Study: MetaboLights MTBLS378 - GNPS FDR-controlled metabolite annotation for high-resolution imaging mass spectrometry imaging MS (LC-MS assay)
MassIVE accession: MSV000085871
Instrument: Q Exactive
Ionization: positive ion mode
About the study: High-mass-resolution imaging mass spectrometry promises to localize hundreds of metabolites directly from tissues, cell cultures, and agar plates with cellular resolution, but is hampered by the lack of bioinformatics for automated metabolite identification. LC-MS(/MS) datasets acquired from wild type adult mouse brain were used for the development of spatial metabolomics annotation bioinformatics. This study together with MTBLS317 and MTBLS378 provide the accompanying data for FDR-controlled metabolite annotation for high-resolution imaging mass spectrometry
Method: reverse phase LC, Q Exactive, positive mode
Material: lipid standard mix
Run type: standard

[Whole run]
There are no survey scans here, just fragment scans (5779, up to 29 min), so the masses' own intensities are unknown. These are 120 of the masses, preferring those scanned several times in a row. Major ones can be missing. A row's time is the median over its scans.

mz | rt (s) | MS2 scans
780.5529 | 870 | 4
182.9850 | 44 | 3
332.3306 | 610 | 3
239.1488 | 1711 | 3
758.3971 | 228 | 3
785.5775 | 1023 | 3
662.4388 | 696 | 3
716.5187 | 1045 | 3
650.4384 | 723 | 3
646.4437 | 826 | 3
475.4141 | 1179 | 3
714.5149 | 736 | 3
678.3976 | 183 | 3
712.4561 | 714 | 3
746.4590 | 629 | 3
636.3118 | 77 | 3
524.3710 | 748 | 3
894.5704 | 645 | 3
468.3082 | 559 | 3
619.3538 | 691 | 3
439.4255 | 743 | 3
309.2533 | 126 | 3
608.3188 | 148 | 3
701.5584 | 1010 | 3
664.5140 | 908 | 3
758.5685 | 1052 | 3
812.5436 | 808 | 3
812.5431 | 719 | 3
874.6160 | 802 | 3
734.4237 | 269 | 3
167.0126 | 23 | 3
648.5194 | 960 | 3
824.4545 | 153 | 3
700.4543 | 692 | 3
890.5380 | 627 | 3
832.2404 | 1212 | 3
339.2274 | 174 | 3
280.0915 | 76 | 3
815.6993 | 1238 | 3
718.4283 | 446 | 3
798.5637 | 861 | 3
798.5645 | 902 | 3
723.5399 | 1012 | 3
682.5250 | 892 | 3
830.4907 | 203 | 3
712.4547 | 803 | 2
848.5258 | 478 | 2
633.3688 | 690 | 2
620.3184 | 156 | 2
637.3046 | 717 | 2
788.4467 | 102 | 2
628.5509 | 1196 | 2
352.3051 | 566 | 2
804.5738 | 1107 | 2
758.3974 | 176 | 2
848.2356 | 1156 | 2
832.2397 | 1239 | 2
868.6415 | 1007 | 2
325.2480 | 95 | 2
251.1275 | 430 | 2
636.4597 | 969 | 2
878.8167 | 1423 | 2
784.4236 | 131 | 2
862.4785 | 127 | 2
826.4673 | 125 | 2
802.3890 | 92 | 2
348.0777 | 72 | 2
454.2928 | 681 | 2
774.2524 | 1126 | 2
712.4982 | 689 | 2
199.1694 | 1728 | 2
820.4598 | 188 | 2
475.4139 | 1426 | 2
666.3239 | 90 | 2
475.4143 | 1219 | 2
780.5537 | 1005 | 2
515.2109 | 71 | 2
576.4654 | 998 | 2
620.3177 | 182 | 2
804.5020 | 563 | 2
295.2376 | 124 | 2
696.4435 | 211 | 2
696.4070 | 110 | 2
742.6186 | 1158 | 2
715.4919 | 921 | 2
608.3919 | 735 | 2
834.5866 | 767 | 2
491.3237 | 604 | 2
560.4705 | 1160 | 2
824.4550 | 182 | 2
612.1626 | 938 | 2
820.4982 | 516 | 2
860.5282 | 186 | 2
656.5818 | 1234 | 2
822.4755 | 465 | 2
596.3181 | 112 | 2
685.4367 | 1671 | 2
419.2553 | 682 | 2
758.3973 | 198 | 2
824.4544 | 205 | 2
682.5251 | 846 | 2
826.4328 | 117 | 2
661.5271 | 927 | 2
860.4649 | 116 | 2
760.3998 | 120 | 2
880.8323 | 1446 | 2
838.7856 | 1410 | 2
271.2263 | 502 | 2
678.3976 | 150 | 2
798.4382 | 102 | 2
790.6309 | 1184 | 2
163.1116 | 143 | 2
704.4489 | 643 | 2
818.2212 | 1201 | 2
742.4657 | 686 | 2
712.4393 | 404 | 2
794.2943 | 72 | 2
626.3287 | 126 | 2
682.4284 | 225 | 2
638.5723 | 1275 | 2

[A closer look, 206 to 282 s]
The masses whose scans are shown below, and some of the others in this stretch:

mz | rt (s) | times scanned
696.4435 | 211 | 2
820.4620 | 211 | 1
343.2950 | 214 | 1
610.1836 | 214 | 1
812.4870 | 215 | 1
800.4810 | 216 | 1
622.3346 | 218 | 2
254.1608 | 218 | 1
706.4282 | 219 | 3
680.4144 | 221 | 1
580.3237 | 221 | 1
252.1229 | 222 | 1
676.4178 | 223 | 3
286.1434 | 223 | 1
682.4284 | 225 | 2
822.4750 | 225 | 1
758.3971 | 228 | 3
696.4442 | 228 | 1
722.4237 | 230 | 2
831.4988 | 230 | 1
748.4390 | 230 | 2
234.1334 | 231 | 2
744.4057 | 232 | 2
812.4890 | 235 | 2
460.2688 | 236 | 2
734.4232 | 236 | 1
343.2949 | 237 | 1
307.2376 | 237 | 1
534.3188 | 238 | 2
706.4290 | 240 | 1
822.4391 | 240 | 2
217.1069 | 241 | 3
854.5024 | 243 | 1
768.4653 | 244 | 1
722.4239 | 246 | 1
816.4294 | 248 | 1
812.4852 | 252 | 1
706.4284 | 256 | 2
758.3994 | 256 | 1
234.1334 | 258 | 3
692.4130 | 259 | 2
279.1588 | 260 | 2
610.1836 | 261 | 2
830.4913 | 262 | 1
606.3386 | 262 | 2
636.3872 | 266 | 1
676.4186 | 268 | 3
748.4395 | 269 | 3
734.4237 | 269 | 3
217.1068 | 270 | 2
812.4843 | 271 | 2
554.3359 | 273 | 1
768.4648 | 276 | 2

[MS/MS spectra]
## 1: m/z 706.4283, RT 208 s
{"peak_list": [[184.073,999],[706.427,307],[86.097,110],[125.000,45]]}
Best ion formula, uncertain: C35H65NO11P+.
Fragment ions:
- 706.427 C35H65NO11P+ (precursor)
- 86.097 C5H12N+

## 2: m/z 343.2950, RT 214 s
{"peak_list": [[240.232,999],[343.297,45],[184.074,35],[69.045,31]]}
The ion is C19H39N2O3+.

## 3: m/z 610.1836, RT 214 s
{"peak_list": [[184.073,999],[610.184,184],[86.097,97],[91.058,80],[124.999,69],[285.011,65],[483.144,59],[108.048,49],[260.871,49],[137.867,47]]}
Reads as siloxane background ion. A better scan would help confirm this.

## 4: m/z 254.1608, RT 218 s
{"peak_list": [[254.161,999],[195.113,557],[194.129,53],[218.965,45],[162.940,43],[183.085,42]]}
Best ion formula, uncertain: C11H20N5O2+.
Fragment ions:
- 254.161 C11H20N5O2+ (precursor)
- 195.113 C10H15N2O2+ (CH5N3 lost)
- 194.129 C10H16N3O+ (CH4N2O lost)
Chance of each structure for C11H19N5O2 [M+H]+:
- Verpacamide A, NC(N)=NCCCC1NC(=O)C2CCCN2C1=O, p=43%
- other, p=57%

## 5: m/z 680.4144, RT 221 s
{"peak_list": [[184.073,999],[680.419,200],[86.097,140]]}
Best ion formula, uncertain: C33H63NO11P+.
Fragment ions:
- 680.419 C33H63NO11P+ (precursor)
- 86.097 C5H12N+

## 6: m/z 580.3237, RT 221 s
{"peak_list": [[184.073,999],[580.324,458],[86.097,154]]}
Tentatively the lipid PE 22:2;O2 (C27H50NO10P, [M+H]+).
Fragment ions:
- 580.324 C27H51NO10P+ (precursor)
- 86.097 C5H12N+

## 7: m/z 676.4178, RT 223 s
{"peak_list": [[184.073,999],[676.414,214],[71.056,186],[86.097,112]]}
Probably PC 26:3;O2, C34H62NO10P, as [M+H]+.
Fragment ions:
- 676.414 C34H63NO10P+ (precursor)
- 86.097 C5H12N+

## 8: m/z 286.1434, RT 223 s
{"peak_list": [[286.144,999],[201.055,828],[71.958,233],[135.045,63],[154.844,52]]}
The ion is C17H20NO3+. Likely class: Benzodioxoles.
Fragment ions:
- 286.144 C17H20NO3+ (precursor)
- 201.055 C12H9O3+ (C5H11N lost)
- 135.045 C8H7O2+ (C9H13NO lost)

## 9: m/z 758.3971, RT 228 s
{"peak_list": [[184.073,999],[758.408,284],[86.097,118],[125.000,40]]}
Fragments with one fitting formula: 86.097 C5H12N+. Tentative formulas, best first: C41H57N3NaO9+, score 0.11. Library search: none.

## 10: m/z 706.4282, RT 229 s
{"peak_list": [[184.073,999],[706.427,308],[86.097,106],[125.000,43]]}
Best ion formula, uncertain: C35H65NO11P+.
Fragment ions:
- 706.427 C35H65NO11P+ (precursor)
- 86.097 C5H12N+

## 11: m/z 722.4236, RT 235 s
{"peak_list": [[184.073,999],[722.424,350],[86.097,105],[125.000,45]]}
Fragments with one fitting formula: 86.097 C5H12N+. Tentative formulas, best first: C35H65NO12P+, score 0.89. The first would be C35H64NO12P as [M+H]+. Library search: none.

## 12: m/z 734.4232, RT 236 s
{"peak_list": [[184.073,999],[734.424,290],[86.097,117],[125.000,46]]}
Fragments with one fitting formula: 86.097 C5H12N+. Tentative formulas, best first: C36H65NO12P+, score 0.65; C41H61NNaO9+, score 0.32. The first would be C36H64NO12P as [M+H]+. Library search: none.

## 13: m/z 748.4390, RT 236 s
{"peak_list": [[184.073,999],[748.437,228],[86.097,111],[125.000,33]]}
Fragments with one fitting formula: 86.097 C5H12N+. Tentative formulas, best first: C37H67NO12P+, score 0.55; C42H63NNaO9+, score 0.10. The first would be C37H66NO12P as [M+H]+. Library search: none.

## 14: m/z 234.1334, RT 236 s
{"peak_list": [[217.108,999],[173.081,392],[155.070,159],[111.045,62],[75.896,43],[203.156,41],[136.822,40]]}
[M+NH4]+ of C10H16O5; probably Lactone G (AA-DEG), O=C1CCCCC(=O)OCCOCCO1 or a near isomer.
Fragment ions:
- 217.108 C10H17O5+ (NH3 lost)
- 173.081 C8H13O4+ (C2H7NO lost)
- 155.070 C8H11O3+
- 111.045 C6H7O2+
Chance of each structure for C10H16O5 [M+NH4]+:
- Lactone G (AA-DEG), O=C1CCCCC(=O)OCCOCCO1, p=42%
- other, p=58%

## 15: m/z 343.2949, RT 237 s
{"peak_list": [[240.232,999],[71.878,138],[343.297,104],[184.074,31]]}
The ion is C19H39N2O3+.

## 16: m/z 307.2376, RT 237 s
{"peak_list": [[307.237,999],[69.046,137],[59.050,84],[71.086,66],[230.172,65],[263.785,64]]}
The ion is C18H31N2O2+.
Fragment ions:
- 307.237 C18H31N2O2+ (precursor)
- 71.086 C5H11+
- 69.046 C3H5N2+
- 59.050 C3H7O+

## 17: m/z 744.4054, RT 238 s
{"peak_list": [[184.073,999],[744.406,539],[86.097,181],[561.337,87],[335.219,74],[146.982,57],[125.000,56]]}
Best ion formula, uncertain: C35H64NNaO12P+. This ion alone may not settle the call.
Fragment ions:
- 744.406 C35H64NNaO12P+ (precursor)
- 561.337 C32H50O6P+
- 146.982 C2H5NaO4P+
- 86.097 C5H12N+

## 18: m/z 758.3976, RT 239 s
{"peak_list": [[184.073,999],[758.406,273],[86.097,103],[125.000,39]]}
Fragments with one fitting formula: 86.097 C5H12N+. Tentative formulas, best first: C41H57N3NaO9+, score 0.18. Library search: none.

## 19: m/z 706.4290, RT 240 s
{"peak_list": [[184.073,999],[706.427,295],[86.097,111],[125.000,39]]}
Best ion formula, uncertain: C35H65NO11P+.
Fragment ions:
- 706.427 C35H65NO11P+ (precursor)
- 86.097 C5H12N+

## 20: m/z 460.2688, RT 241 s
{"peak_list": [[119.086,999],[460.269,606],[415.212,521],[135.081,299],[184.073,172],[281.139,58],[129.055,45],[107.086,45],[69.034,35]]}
Best ion formula, uncertain: C26H38NO6+. A better scan would help confirm this.
Fragment ions:
- 460.269 C26H38NO6+ (precursor)
- 415.212 C24H31O6+ (C2H7N lost)
- 281.139 C15H21O5+ (C11H17NO lost)
- 135.081 C9H11O+
- 129.055 C6H9O3+
- 119.086 C9H11+
- 107.086 C8H11+

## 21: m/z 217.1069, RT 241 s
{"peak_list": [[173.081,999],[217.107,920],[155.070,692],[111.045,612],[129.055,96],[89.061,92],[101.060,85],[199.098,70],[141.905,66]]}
[M+H]+ of C10H16O5; best candidate, uncertain: Lactone G (AA-DEG), O=C1CCCCC(=O)OCCOCCO1. A better scan would help confirm this.
Fragment ions:
- 217.107 C10H17O5+ (precursor)
- 199.098 C10H15O4+ (H2O lost)
- 173.081 C8H13O4+ (C2H4O lost)
- 155.070 C8H11O3+ (C2H6O2 lost)
- 129.055 C6H9O3+ (C4H8O2 lost)
- 111.045 C6H7O2+ (C4H10O3 lost)
- 101.060 C5H9O2+ (C5H8O3 lost)
- 89.061 C4H9O2+ (C6H8O3 lost)
Chance of each structure for C10H16O5 [M+H]+:
- Lactone G (AA-DEG), O=C1CCCCC(=O)OCCOCCO1, p=58%
- other, p=42%

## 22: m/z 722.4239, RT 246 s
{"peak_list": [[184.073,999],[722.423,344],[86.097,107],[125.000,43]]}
Fragments with one fitting formula: 86.097 C5H12N+. Tentative formulas, best first: C35H65NO12P+, score 0.86. The first would be C35H64NO12P as [M+H]+. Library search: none.

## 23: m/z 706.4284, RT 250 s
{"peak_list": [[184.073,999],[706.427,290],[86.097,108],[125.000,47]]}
Best ion formula, uncertain: C35H65NO11P+.
Fragment ions:
- 706.427 C35H65NO11P+ (precursor)
- 86.097 C5H12N+

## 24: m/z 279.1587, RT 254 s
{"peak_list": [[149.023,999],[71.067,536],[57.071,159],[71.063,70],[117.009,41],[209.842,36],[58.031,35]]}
Tentatively Dibutyl phthalate, CCCCOC(=O)c1ccccc1C(=O)OCCCC or a related isomer (C16H22O4, [M+H]+). Likely class: Benzene and substituted derivatives.
Fragment ions:
- 149.023 C8H5O3+ (C8H18O lost)
- 57.071 C4H9+

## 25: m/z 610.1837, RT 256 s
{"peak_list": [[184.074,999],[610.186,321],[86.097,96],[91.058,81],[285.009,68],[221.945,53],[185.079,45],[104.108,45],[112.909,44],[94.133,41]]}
Reads as siloxane background ion. A better scan would help confirm this.

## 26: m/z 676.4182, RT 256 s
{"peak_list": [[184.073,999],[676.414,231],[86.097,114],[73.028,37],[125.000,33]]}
Probably PC 26:3;O2, C34H62NO10P, as [M+H]+.
Fragment ions:
- 676.414 C34H63NO10P+ (precursor)
- 86.097 C5H12N+

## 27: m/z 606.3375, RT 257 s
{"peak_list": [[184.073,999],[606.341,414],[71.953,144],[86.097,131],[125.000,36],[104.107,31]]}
Best ion formula, uncertain: C29H53NO10P+.
Fragment ions:
- 606.341 C29H53NO10P+ (precursor)
- 86.097 C5H12N+

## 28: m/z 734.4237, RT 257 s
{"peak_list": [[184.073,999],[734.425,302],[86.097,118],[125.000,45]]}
Fragments with one fitting formula: 86.097 C5H12N+. Tentative formulas, best first: C36H65NO12P+, score 0.64; C41H61NNaO9+, score 0.32. The first would be C36H64NO12P as [M+H]+. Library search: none.

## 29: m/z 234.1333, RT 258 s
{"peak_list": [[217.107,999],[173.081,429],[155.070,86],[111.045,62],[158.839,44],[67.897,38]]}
[M+NH4]+ of C10H16O5; probably Lactone G (AA-DEG), O=C1CCCCC(=O)OCCOCCO1 or a near isomer.
Fragment ions:
- 217.107 C10H17O5+ (NH3 lost)
- 173.081 C8H13O4+ (C2H7NO lost)
- 111.045 C6H7O2+
Chance of each structure for C10H16O5 [M+NH4]+:
- Lactone G (AA-DEG), O=C1CCCCC(=O)OCCOCCO1, p=42%
- other, p=58%

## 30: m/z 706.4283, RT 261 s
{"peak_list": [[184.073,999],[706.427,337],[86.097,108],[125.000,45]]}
Best ion formula, uncertain: C35H65NO11P+.
Fragment ions:
- 706.427 C35H65NO11P+ (precursor)
- 86.097 C5H12N+

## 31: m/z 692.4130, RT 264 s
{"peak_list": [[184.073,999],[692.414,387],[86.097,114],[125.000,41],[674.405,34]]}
C34H63NO11P+; most likely C34H62NO11P as [M+H]+. No structure assigned. Likely class: Glycerophospholipids.
Fragment ions:
- 692.414 C34H63NO11P+ (precursor)
- 86.097 C5H12N+

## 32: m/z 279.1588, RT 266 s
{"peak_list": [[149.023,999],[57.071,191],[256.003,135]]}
C16H23O4+; most likely C16H22O4 as [M+H]+. No structure assigned.
Fragment ions:
- 149.023 C8H5O3+ (C8H18O lost)
- 57.071 C4H9+
Chance of each structure for C16H22O4 [M+H]+:
- Dibutyl phthalate, CCCCOC(=O)c1ccccc1C(=O)OCCCC, p=14%
- Diisobutyl phthalate, CC(C)COC(=O)c1ccccc1C(=O)OCC(C)C, p=7%
- other, p=79%

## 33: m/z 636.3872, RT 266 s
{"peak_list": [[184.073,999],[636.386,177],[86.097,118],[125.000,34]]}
Best ion formula, uncertain: C31H59NO10P+.
Fragment ions:
- 636.386 C31H59NO10P+ (precursor)
- 86.097 C5H12N+

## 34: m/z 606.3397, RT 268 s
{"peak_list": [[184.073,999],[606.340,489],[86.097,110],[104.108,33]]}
Best ion formula, uncertain: C29H53NO10P+.
Fragment ions:
- 606.340 C29H53NO10P+ (precursor)
- 86.097 C5H12N+

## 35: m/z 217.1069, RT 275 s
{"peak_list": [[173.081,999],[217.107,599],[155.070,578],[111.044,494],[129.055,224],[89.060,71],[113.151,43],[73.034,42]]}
[M+H]+ of C10H16O5; best candidate, uncertain: Lactone G (AA-DEG), O=C1CCCCC(=O)OCCOCCO1. A better scan would help confirm this.
Fragment ions:
- 217.107 C10H17O5+ (precursor)
- 173.081 C8H13O4+ (C2H4O lost)
- 155.070 C8H11O3+ (C2H6O2 lost)
- 129.055 C6H9O3+ (C4H8O2 lost)
- 111.044 C6H7O2+ (C4H10O3 lost)
- 89.060 C4H9O2+ (C6H8O3 lost)
Chance of each structure for C10H16O5 [M+H]+:
- Lactone G (AA-DEG), O=C1CCCCC(=O)OCCOCCO1, p=58%
- other, p=42%

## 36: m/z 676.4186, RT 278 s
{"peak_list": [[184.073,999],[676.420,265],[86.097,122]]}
Tentatively the lipid PC 26:3;O2 (C34H62NO10P, [M+H]+).
Fragment ions:
- 676.420 C34H63NO10P+ (precursor)
- 86.097 C5H12N+

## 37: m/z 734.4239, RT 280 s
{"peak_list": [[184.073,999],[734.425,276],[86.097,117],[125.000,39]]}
Fragments with one fitting formula: 86.097 C5H12N+. Tentative formulas, best first: C41H61NNaO9+, score 0.25. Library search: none.

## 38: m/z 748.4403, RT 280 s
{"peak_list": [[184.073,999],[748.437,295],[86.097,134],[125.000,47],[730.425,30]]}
Fragments with one fitting formula: 86.097 C5H12N+. Tentative formulas, best first: C37H67NO12P+, score 0.20. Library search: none.

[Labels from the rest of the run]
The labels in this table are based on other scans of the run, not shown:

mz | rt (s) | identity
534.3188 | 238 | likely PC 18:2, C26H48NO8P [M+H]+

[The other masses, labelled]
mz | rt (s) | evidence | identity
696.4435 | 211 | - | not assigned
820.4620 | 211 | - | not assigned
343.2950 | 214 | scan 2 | probably C19H39N2O3+
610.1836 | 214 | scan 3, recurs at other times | probably a siloxane background ion (perhaps background, or a peak's tail)
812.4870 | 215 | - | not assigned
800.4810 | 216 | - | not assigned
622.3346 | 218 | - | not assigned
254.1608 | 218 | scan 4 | tentatively C11H20N5O2+
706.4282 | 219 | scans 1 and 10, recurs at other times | tentatively C35H65NO11P+ (perhaps background, or a peak's tail)
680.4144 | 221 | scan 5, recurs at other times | tentatively C33H63NO11P+ (perhaps background, or a peak's tail)
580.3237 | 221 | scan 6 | tentatively PE 22:2;O2, C27H50NO10P [M+H]+
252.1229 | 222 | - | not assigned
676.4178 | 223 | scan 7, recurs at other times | likely PC 26:3;O2, C34H62NO10P [M+H]+ (perhaps background, or a peak's tail)
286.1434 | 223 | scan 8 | C17H20NO3+
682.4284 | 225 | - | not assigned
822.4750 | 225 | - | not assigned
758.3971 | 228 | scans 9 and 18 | not assigned
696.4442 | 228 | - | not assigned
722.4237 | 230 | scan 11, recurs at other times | not assigned (perhaps background, or a peak's tail)
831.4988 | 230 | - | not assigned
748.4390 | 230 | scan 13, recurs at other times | not assigned (perhaps background, or a peak's tail)
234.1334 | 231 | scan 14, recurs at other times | likely Lactone G (AA-DEG) or an isomer, C10H16O5 [M+NH4]+, usually a lab contaminant (perhaps background, or a peak's tail)
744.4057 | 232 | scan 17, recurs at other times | tentatively C35H64NNaO12P+ (perhaps background, or a peak's tail)
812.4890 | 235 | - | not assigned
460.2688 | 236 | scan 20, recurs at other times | tentatively C26H38NO6+ (perhaps background, or a peak's tail)
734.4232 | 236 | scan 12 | not assigned
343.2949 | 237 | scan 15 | probably C19H39N2O3+
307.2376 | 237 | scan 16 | C18H31N2O2+
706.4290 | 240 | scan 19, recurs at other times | tentatively C35H65NO11P+ (perhaps background, or a peak's tail)
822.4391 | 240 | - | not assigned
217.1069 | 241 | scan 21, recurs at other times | tentatively Lactone G (AA-DEG), C10H16O5 [M+H]+, usually a lab contaminant (perhaps background, or a peak's tail)
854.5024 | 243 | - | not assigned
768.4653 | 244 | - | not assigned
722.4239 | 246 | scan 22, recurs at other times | not assigned (perhaps background, or a peak's tail)
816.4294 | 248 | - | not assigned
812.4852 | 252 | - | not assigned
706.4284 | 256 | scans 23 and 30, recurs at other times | tentatively C35H65NO11P+ (perhaps background, or a peak's tail)
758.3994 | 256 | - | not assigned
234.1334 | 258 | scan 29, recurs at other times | likely Lactone G (AA-DEG) or an isomer, C10H16O5 [M+NH4]+, usually a lab contaminant (perhaps background, or a peak's tail)
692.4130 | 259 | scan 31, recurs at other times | probably C34H62NO11P [M+H]+ (perhaps background, or a peak's tail)
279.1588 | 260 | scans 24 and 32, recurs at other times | tentatively Dibutyl phthalate or an isomer, C16H22O4 [M+H]+, usually a lab contaminant (perhaps background, or a peak's tail)
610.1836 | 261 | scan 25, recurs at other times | probably a siloxane background ion (perhaps background, or a peak's tail)
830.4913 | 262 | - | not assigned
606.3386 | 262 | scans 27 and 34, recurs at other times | tentatively C29H53NO10P+ (perhaps background, or a peak's tail)
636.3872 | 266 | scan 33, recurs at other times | tentatively C31H59NO10P+ (perhaps background, or a peak's tail)
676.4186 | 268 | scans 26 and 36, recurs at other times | likely PC 26:3;O2, C34H62NO10P [M+H]+ (perhaps background, or a peak's tail)
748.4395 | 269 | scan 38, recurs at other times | not assigned (perhaps background, or a peak's tail)
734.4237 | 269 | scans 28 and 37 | not assigned
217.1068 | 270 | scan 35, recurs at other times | tentatively Lactone G (AA-DEG), C10H16O5 [M+H]+, usually a lab contaminant (perhaps background, or a peak's tail)
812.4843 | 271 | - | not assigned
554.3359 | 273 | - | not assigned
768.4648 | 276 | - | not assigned